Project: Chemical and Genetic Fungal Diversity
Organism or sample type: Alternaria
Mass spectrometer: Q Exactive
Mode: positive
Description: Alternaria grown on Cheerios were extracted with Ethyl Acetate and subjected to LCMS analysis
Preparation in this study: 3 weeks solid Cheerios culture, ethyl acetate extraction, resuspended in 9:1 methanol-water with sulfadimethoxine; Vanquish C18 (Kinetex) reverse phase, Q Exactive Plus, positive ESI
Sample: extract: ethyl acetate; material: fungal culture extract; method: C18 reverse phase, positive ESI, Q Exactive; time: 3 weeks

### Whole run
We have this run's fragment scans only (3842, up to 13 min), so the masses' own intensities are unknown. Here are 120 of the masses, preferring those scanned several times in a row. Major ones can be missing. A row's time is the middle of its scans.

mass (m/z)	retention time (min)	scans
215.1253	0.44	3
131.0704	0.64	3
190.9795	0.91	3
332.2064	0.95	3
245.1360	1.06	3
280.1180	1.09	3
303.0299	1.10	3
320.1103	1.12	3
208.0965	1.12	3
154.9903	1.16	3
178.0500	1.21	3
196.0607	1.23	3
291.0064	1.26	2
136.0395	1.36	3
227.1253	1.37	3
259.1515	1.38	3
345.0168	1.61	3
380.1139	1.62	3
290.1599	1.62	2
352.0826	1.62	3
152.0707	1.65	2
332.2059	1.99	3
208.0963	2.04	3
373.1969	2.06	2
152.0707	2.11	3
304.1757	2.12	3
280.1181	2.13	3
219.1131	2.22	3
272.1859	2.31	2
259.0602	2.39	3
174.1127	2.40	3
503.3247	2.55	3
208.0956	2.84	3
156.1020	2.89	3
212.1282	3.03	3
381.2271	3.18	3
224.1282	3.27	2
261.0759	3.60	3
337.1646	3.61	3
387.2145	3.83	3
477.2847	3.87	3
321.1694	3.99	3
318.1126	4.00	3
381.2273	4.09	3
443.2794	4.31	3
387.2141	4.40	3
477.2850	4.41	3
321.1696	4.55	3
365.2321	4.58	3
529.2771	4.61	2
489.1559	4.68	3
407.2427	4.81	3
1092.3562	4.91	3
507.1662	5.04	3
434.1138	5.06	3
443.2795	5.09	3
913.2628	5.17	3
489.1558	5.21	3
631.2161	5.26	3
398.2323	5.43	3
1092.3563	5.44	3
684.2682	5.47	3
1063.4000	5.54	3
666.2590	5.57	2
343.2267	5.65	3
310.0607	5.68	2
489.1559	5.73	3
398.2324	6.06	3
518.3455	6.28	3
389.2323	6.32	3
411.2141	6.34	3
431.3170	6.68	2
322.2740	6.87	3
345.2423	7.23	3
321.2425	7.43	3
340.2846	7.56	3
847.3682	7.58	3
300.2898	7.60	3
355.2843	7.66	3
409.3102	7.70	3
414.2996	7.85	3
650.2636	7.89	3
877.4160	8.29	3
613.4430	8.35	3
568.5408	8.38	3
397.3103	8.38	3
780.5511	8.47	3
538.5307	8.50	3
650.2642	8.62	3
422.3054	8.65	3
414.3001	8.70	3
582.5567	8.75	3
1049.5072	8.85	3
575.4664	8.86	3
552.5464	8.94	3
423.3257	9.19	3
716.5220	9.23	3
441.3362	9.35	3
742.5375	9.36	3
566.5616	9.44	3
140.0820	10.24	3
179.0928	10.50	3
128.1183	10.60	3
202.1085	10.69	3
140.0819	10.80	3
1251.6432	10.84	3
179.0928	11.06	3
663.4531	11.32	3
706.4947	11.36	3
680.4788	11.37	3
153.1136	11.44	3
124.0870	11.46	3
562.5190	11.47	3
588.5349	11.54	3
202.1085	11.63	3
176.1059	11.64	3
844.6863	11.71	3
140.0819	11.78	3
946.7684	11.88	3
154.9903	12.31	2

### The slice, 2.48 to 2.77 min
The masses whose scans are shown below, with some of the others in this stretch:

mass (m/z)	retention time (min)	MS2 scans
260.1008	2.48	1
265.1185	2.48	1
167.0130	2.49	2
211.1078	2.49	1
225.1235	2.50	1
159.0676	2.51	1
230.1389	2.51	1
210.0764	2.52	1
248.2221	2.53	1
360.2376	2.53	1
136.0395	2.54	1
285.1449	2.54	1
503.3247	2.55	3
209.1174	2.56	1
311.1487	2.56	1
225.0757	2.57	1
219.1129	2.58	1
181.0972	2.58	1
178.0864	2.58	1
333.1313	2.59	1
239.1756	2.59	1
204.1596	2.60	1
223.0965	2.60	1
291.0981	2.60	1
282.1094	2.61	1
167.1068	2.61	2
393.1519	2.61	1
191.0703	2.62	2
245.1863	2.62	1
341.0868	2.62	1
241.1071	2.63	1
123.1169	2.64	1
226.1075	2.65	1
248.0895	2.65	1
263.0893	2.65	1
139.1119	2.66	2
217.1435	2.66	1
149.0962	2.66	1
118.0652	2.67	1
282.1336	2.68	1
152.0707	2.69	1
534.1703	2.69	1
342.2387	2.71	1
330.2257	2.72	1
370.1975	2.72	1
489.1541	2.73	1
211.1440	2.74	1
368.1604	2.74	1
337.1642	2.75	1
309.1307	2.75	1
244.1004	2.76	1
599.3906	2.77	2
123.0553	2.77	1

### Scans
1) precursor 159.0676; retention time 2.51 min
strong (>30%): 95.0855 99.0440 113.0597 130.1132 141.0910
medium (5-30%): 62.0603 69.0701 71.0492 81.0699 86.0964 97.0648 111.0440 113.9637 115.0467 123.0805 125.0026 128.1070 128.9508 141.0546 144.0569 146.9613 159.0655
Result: Fragments with one fitting formula: 95.0855 C7H11+, 81.0699 C6H9+, 69.0701 C5H9+.

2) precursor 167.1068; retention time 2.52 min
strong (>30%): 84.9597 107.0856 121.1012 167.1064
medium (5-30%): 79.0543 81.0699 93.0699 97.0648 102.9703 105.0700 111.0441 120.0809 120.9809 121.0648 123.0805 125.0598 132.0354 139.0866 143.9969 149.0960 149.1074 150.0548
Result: Ion formula C10H15O2+; adduct and structure open. Confidence 1.00.
Peak formulas, by exact mass: 79.0543 C6H7+; 81.0699 C6H9+; 93.0699 C7H9+; 97.0648 C6H9O+; 105.0700 C8H9+; 107.0856 C8H11+; 111.0441 C6H7O2+; 121.0648 C8H9O+; 121.1012 C9H13+; 123.0805 C8H11O+; 125.0598 C7H9O2+; 149.0960 C10H13O+; 167.1064 precursor

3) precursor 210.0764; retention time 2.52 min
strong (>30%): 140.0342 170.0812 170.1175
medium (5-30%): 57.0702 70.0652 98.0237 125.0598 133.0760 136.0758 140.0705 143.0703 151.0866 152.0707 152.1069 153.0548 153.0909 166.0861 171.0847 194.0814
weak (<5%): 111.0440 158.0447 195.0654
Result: Ion formula probably C10H12NO4+. Confidence 0.63.
Peak formulas, by exact mass: 57.0702 C4H9+; 70.0652 C4H8N+; 98.0237 C4H4NO2+; 111.0440 C6H7O2+; 125.0598 C7H9O2+; 136.0758 C8H10NO+; 140.0342 C6H6NO3+; 140.0705 C7H10NO2+; 143.0703 C7H11O3+; 152.0707 C8H10NO2+; 153.0548 C8H9O3+; 158.0447 C6H8NO4+; 166.0861 C9H12NO2+

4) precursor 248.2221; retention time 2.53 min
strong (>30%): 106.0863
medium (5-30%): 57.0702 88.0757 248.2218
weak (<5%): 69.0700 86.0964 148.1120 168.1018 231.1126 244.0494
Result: C13H30NO3+; most likely C13H29NO3 as [M+H]+. No structure assigned. Confidence 0.81.
Peak formulas, by exact mass: 57.0702 C4H9+; 88.0757 C4H10NO+; 106.0863 C4H12NO2+; 248.2218 precursor

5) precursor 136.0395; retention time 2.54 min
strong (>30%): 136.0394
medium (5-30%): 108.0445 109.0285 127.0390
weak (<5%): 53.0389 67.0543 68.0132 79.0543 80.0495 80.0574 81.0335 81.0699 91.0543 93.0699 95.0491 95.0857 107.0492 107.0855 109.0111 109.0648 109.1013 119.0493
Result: Ion formula C7H6NO2+; adduct and structure open.

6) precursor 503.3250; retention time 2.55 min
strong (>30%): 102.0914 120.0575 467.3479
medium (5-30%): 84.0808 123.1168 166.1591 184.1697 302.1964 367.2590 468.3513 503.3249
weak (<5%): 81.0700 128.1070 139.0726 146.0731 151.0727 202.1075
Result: Losses from the precursor: HCl to 467.3479. Fragments with one fitting formula: 166.1591 C11H20N+, 123.1168 C9H15+, 102.0914 C5H12NO+, 84.0808 C5H10N+.

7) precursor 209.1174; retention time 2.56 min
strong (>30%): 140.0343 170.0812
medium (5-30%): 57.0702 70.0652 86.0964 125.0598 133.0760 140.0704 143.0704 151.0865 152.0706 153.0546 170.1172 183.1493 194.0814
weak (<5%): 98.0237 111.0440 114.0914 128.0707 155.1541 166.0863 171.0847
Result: Losses from the precursor: C4H8 to 153.0546. Fragments with one fitting formula: 153.0546 C8H9O3+, 152.0706 C8H10NO2+, 151.0865 C8H11N2O+, 143.0704 C7H11O3+, 140.0704 C7H10NO2+, 133.0760 C8H9N2+, 125.0598 C7H9O2+, 86.0964 C5H12N+, 70.0652 C4H8N+, 57.0702 C4H9+.

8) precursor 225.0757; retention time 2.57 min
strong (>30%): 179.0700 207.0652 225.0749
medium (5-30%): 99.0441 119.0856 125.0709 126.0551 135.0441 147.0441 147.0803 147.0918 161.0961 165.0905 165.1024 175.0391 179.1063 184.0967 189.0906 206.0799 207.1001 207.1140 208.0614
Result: C11H13O5+; most likely C11H12O5 as [M+H]+. No structure assigned. Confidence 0.80.
Peak formulas, by exact mass: 99.0441 C5H7O2+; 119.0856 C9H11+; 135.0441 C8H7O2+; 147.0441 C9H7O2+; 147.0803 C10H11O+; 175.0391 C10H7O3+; 179.0700 C10H11O3+; 207.0652 C11H11O4+; 225.0749 precursor
Chance of each structure for C11H12O5 [M+H]+: COc1c(O)ccc2c1C(=O)OC(C)C2O (in silico), p=11%; something else, p=89%

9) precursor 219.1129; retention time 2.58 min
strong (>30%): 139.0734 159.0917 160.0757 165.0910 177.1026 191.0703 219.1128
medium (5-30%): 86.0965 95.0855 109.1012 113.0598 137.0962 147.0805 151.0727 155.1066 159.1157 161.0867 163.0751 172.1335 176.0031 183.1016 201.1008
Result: C12H15N2O2+; most likely C12H14N2O2 as [M+H]+. No structure assigned. Confidence 0.78.
Peak formulas, by exact mass: 95.0855 C7H11+; 109.1012 C8H13+; 113.0598 C6H9O2+; 137.0962 C9H13O+; 147.0805 C10H11O+; 159.0917 C10H11N2+; 160.0757 C10H10NO+; 163.0751 C10H11O2+; 165.0910 C10H13O2+; 177.1026 C10H13N2O+; 219.1128 precursor

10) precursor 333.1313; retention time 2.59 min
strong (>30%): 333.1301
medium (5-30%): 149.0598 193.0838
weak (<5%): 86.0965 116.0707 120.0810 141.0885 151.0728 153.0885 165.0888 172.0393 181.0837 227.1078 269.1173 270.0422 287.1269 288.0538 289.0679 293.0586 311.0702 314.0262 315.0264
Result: Losses from the precursor: CH2O2 to 287.1269. Fragments with one fitting formula: 120.0810 C8H10N+, 116.0707 C5H10NO2+, 86.0965 C5H12N+.

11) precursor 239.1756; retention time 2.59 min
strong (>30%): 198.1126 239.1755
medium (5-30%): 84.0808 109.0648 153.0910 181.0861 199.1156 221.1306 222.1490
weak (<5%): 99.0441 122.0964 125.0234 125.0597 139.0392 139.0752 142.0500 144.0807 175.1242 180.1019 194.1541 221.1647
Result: Fragments with one fitting formula: 109.0648 C7H9O+, 84.0808 C5H10N+.

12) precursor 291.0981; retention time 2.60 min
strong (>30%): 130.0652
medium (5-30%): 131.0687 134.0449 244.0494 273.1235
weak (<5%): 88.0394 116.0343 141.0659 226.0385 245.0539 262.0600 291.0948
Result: [M+H]+ of C14H14N2O5, probably Indole-3-acetyl-L-aspartic acid, O=C(O)CC(NC(=O)Cc1c[nH]c2ccccc12)C(=O)O. Confidence 0.78.
Peak formulas, by exact mass: 130.0652 C9H8N+ indolylmethyl (quinolinium); 134.0449 C4H8NO4+ (*NC(CC(=O)O)C(=O)O); 291.0948 precursor
Chance of each structure for C14H14N2O5 [M+H]+: Indole-3-acetyl-L-aspartic acid, O=C(O)CC(NC(=O)Cc1c[nH]c2ccccc12)C(=O)O, p=78%; 3-amino-4-[2-(1H-indol-2-yl)acetyl]oxy-4-oxobutanoic acid, NC(CC(=O)O)C(=O)OC(=O)Cc1cc2ccccc2[nH]1, p=3%; something else, p=19%

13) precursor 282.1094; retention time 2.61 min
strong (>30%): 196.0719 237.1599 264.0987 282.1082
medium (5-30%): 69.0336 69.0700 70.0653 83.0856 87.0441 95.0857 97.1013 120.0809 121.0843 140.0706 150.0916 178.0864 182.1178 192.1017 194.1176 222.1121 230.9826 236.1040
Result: Ion formula probably C12H16N3O5+. A better scan would help confirm this. Confidence 0.63.
Peak formulas, by exact mass: 69.0336 C4H5O+; 69.0700 C5H9+; 70.0653 C4H8N+; 83.0856 C6H11+; 87.0441 C4H7O2+; 95.0857 C7H11+; 97.1013 C7H13+; 120.0809 C8H10N+; 140.0706 C7H10NO2+; 150.0916 C9H12NO+; 178.0864 C10H12NO2+; 182.1178 C10H16NO2+; 192.1017 C11H14NO2+; 194.1176 C11H16NO2+; 196.0719 C8H10N3O3+; 236.1040 C11H14N3O3+; 264.0987 C12H14N3O4+; 282.1082 precursor

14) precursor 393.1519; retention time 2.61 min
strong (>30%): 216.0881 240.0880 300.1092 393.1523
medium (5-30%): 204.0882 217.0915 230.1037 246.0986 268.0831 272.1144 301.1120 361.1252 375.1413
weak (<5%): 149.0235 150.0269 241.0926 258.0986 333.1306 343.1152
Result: Tentatively COC(=O)NC(C(=O)OC)C(O)Cc1c(C)nc2n(C)c3nc[nH]c3c(=O)n12 (C16H20N6O6, [M+H]+). Confidence 0.67.
Peak formulas, by exact mass: 149.0235 C8H5O3+; 204.0882 C9H10N5O+; 216.0881 C10H10N5O+; 230.1037 C11H12N5O+; 240.0880 C12H10N5O+; 246.0986 C11H12N5O2+; 258.0986 C12H12N5O2+; 268.0831 C13H10N5O2+; 272.1144 C13H14N5O2+; 300.1092 C14H14N5O3+; 333.1306 C14H17N6O4+; 361.1252 C15H17N6O5+; 375.1413 C16H19N6O5+; 393.1523 precursor
Chance of each structure for C16H20N6O6 [M+H]+: COC(=O)NC(C(=O)OC)C(O)Cc1c(C)nc2n(C)c3nc[nH]c3c(=O)n12, p=67%; COC(=O)NC(CC(O)c1c(C)nc2n(C)c3nc[nH]c3c(=O)n12)C(=O)OC (in silico), p=3%; something else, p=30%

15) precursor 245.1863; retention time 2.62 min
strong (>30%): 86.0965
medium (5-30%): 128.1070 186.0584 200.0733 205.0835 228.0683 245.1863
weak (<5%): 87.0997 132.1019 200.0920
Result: Likely Leucylleucine, CC(C)CC(N)C(=O)NC(CC(C)C)C(=O)O or a close isomer (C12H24N2O3, [M+H]+). Confidence 0.73.
Peak formulas, by exact mass: 86.0965 C5H12N+; 128.1070 C7H14NO+; 132.1019 C6H14NO2+; 245.1863 precursor
Chance of each structure for C12H24N2O3 [M+H]+: Leucylleucine, CC(C)CC(N)C(=O)NC(CC(C)C)C(=O)O, p=6%; Isoleucylisoleucine, CCC(C)C(N)C(=O)NC(C(=O)O)C(C)CC, p=4%; H-Leu-Ile-OH, CCC(C)C(NC(=O)C(N)CC(C)C)C(=O)O, p=3%; something else, p=87%

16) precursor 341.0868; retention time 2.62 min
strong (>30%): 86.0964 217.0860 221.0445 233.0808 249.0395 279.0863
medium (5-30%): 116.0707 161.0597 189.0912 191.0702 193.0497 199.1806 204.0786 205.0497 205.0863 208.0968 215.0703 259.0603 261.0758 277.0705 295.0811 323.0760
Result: Losses from the precursor: H2O to 323.0760, CH2O2 to 295.0811, CH2O2 + H2O to 277.0705. Fragments with one fitting formula: 116.0707 C5H10NO2+, 86.0964 C5H12N+.

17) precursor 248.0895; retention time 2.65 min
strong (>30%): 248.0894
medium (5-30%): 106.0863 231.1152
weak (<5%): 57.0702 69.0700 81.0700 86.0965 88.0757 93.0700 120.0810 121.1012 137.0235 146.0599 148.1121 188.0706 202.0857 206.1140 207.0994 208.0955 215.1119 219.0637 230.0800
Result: C11H15NNaO4+; most likely C11H15NO4 as [M+Na]+. No structure assigned. Confidence 0.82.
Peak formulas, by exact mass: 57.0702 C4H9+; 69.0700 C5H9+; 81.0700 C6H9+; 86.0965 C5H12N+; 88.0757 C4H10NO+; 93.0700 C7H9+; 106.0863 C4H12NO2+; 120.0810 C8H10N+; 121.1012 C9H13+; 137.0235 C7H5O3+; 146.0599 C9H8NO+; 188.0706 C11H10NO2+; 219.0637 C10H12NaO4+; 248.0894 precursor

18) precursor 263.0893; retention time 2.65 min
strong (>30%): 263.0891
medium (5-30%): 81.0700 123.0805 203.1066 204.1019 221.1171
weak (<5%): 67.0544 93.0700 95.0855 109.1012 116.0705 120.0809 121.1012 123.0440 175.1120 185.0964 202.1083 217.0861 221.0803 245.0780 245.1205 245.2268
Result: Losses from the precursor: H2O to 245.0780. Fragments with one fitting formula: 123.0805 C8H11O+, 123.0440 C7H7O2+, 121.1012 C9H13+, 120.0809 C8H10N+, 116.0705 C5H10NO2+, 109.1012 C8H13+, 95.0855 C7H11+, 93.0700 C7H9+, 81.0700 C6H9+, 67.0544 C5H7+.

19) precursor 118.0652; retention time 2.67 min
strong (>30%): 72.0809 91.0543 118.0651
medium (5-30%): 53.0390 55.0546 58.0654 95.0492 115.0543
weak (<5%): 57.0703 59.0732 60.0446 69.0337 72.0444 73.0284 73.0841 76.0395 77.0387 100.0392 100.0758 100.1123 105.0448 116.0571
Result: Losses from the precursor: HCN to 91.0543. Fragments with one fitting formula: 91.0543 C7H7+.

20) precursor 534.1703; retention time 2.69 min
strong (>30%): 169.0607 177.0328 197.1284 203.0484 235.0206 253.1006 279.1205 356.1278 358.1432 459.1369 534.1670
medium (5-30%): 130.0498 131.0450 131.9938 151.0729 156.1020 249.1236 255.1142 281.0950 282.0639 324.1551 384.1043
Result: Fragments with one fitting formula: 169.0607 C7H9N2O3+, 156.1020 C8H14NO2+, 130.0498 C5H8NO3+. Ranked ion formulas (unconfirmed): C28H28N3O6S+, score 0.10.

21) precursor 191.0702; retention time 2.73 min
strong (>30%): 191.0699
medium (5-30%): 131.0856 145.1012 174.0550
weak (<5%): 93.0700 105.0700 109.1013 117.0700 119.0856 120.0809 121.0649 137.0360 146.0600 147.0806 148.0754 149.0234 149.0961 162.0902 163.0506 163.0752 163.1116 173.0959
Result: Losses from the precursor: CO to 163.0752, C3H6 to 149.0234. Fragments with one fitting formula: 131.0856 C10H11+, 121.0649 C8H9O+, 119.0856 C9H11+, 117.0700 C9H9+, 105.0700 C8H9+, 93.0700 C7H9+.

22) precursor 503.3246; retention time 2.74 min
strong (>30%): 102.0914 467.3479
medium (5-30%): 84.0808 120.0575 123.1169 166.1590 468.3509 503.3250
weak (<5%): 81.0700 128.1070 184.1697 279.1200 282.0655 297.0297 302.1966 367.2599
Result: Losses from the precursor: HCl to 467.3479. Fragments with one fitting formula: 166.1590 C11H20N+, 123.1169 C9H15+, 102.0914 C5H12NO+, 84.0808 C5H10N+.

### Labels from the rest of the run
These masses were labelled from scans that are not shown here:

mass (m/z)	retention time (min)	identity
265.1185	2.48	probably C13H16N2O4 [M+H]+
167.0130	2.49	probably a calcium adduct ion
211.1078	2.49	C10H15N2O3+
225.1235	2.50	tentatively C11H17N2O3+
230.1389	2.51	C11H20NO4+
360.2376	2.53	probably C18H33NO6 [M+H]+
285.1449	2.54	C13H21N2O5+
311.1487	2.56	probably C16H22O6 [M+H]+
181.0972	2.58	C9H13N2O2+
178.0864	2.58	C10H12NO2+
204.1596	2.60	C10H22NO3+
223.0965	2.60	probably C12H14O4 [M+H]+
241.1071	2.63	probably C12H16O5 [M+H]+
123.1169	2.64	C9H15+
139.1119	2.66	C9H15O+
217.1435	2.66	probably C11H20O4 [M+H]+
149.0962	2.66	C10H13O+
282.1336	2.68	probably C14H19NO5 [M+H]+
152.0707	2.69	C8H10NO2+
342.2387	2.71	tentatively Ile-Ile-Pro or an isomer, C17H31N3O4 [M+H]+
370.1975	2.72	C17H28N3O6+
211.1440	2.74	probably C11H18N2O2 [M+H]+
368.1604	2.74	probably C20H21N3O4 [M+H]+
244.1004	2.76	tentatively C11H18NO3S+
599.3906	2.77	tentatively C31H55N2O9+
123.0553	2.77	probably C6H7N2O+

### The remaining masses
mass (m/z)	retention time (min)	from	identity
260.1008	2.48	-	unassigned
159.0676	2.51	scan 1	unassigned
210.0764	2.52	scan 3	tentatively C10H12NO4+
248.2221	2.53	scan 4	probably C13H29NO3 [M+H]+
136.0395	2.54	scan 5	probably C7H6NO2+
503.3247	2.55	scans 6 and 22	unassigned
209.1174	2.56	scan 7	unassigned
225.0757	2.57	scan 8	probably C11H12O5 [M+H]+
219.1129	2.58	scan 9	probably C12H14N2O2 [M+H]+
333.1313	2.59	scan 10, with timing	probably [M+Na]+ of the molecule that gives 311.1487 (C16H22O6)
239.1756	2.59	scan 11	unassigned
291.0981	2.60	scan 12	likely Indole-3-acetyl-L-aspartic acid, C14H14N2O5 [M+H]+
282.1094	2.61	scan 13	tentatively C12H16N3O5+
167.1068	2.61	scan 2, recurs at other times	C10H15O2+ (perhaps background, or a peak's tail)
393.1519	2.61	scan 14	tentatively COC(=O)NC(C(=O)OC)C(O)Cc1c(C)nc2n(C)c3nc[nH]c3c(=O)n12, C16H20N6O6 [M+H]+
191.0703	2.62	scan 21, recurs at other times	unassigned (perhaps background, or a peak's tail)
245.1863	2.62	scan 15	likely Leucylleucine or an isomer, C12H24N2O3 [M+H]+
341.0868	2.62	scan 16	unassigned
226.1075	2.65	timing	probably [M+H]+ of the molecule that gives 248.0895 (C11H15NO4)
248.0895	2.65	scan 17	probably C11H15NO4 [M+Na]+
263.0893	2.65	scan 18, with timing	probably [M+Na]+ of the molecule that gives 241.1071 (C12H16O5)
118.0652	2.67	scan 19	unassigned
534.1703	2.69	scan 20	unassigned
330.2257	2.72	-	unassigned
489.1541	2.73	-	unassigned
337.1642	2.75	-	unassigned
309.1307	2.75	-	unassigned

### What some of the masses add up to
- At 2.56 min, 2 masses probably come from one molecule, C16H22O6: 311.1487 [M+H]+ and 333.1313 [M+Na]+.
- At 2.63 min, 2 masses probably come from one molecule, C12H16O5: 241.1071 [M+H]+ and 263.0893 [M+Na]+.
- At 2.65 min, 2 masses probably come from one molecule, C11H15NO4: 248.0895 [M+Na]+ and 226.1075 [M+H]+.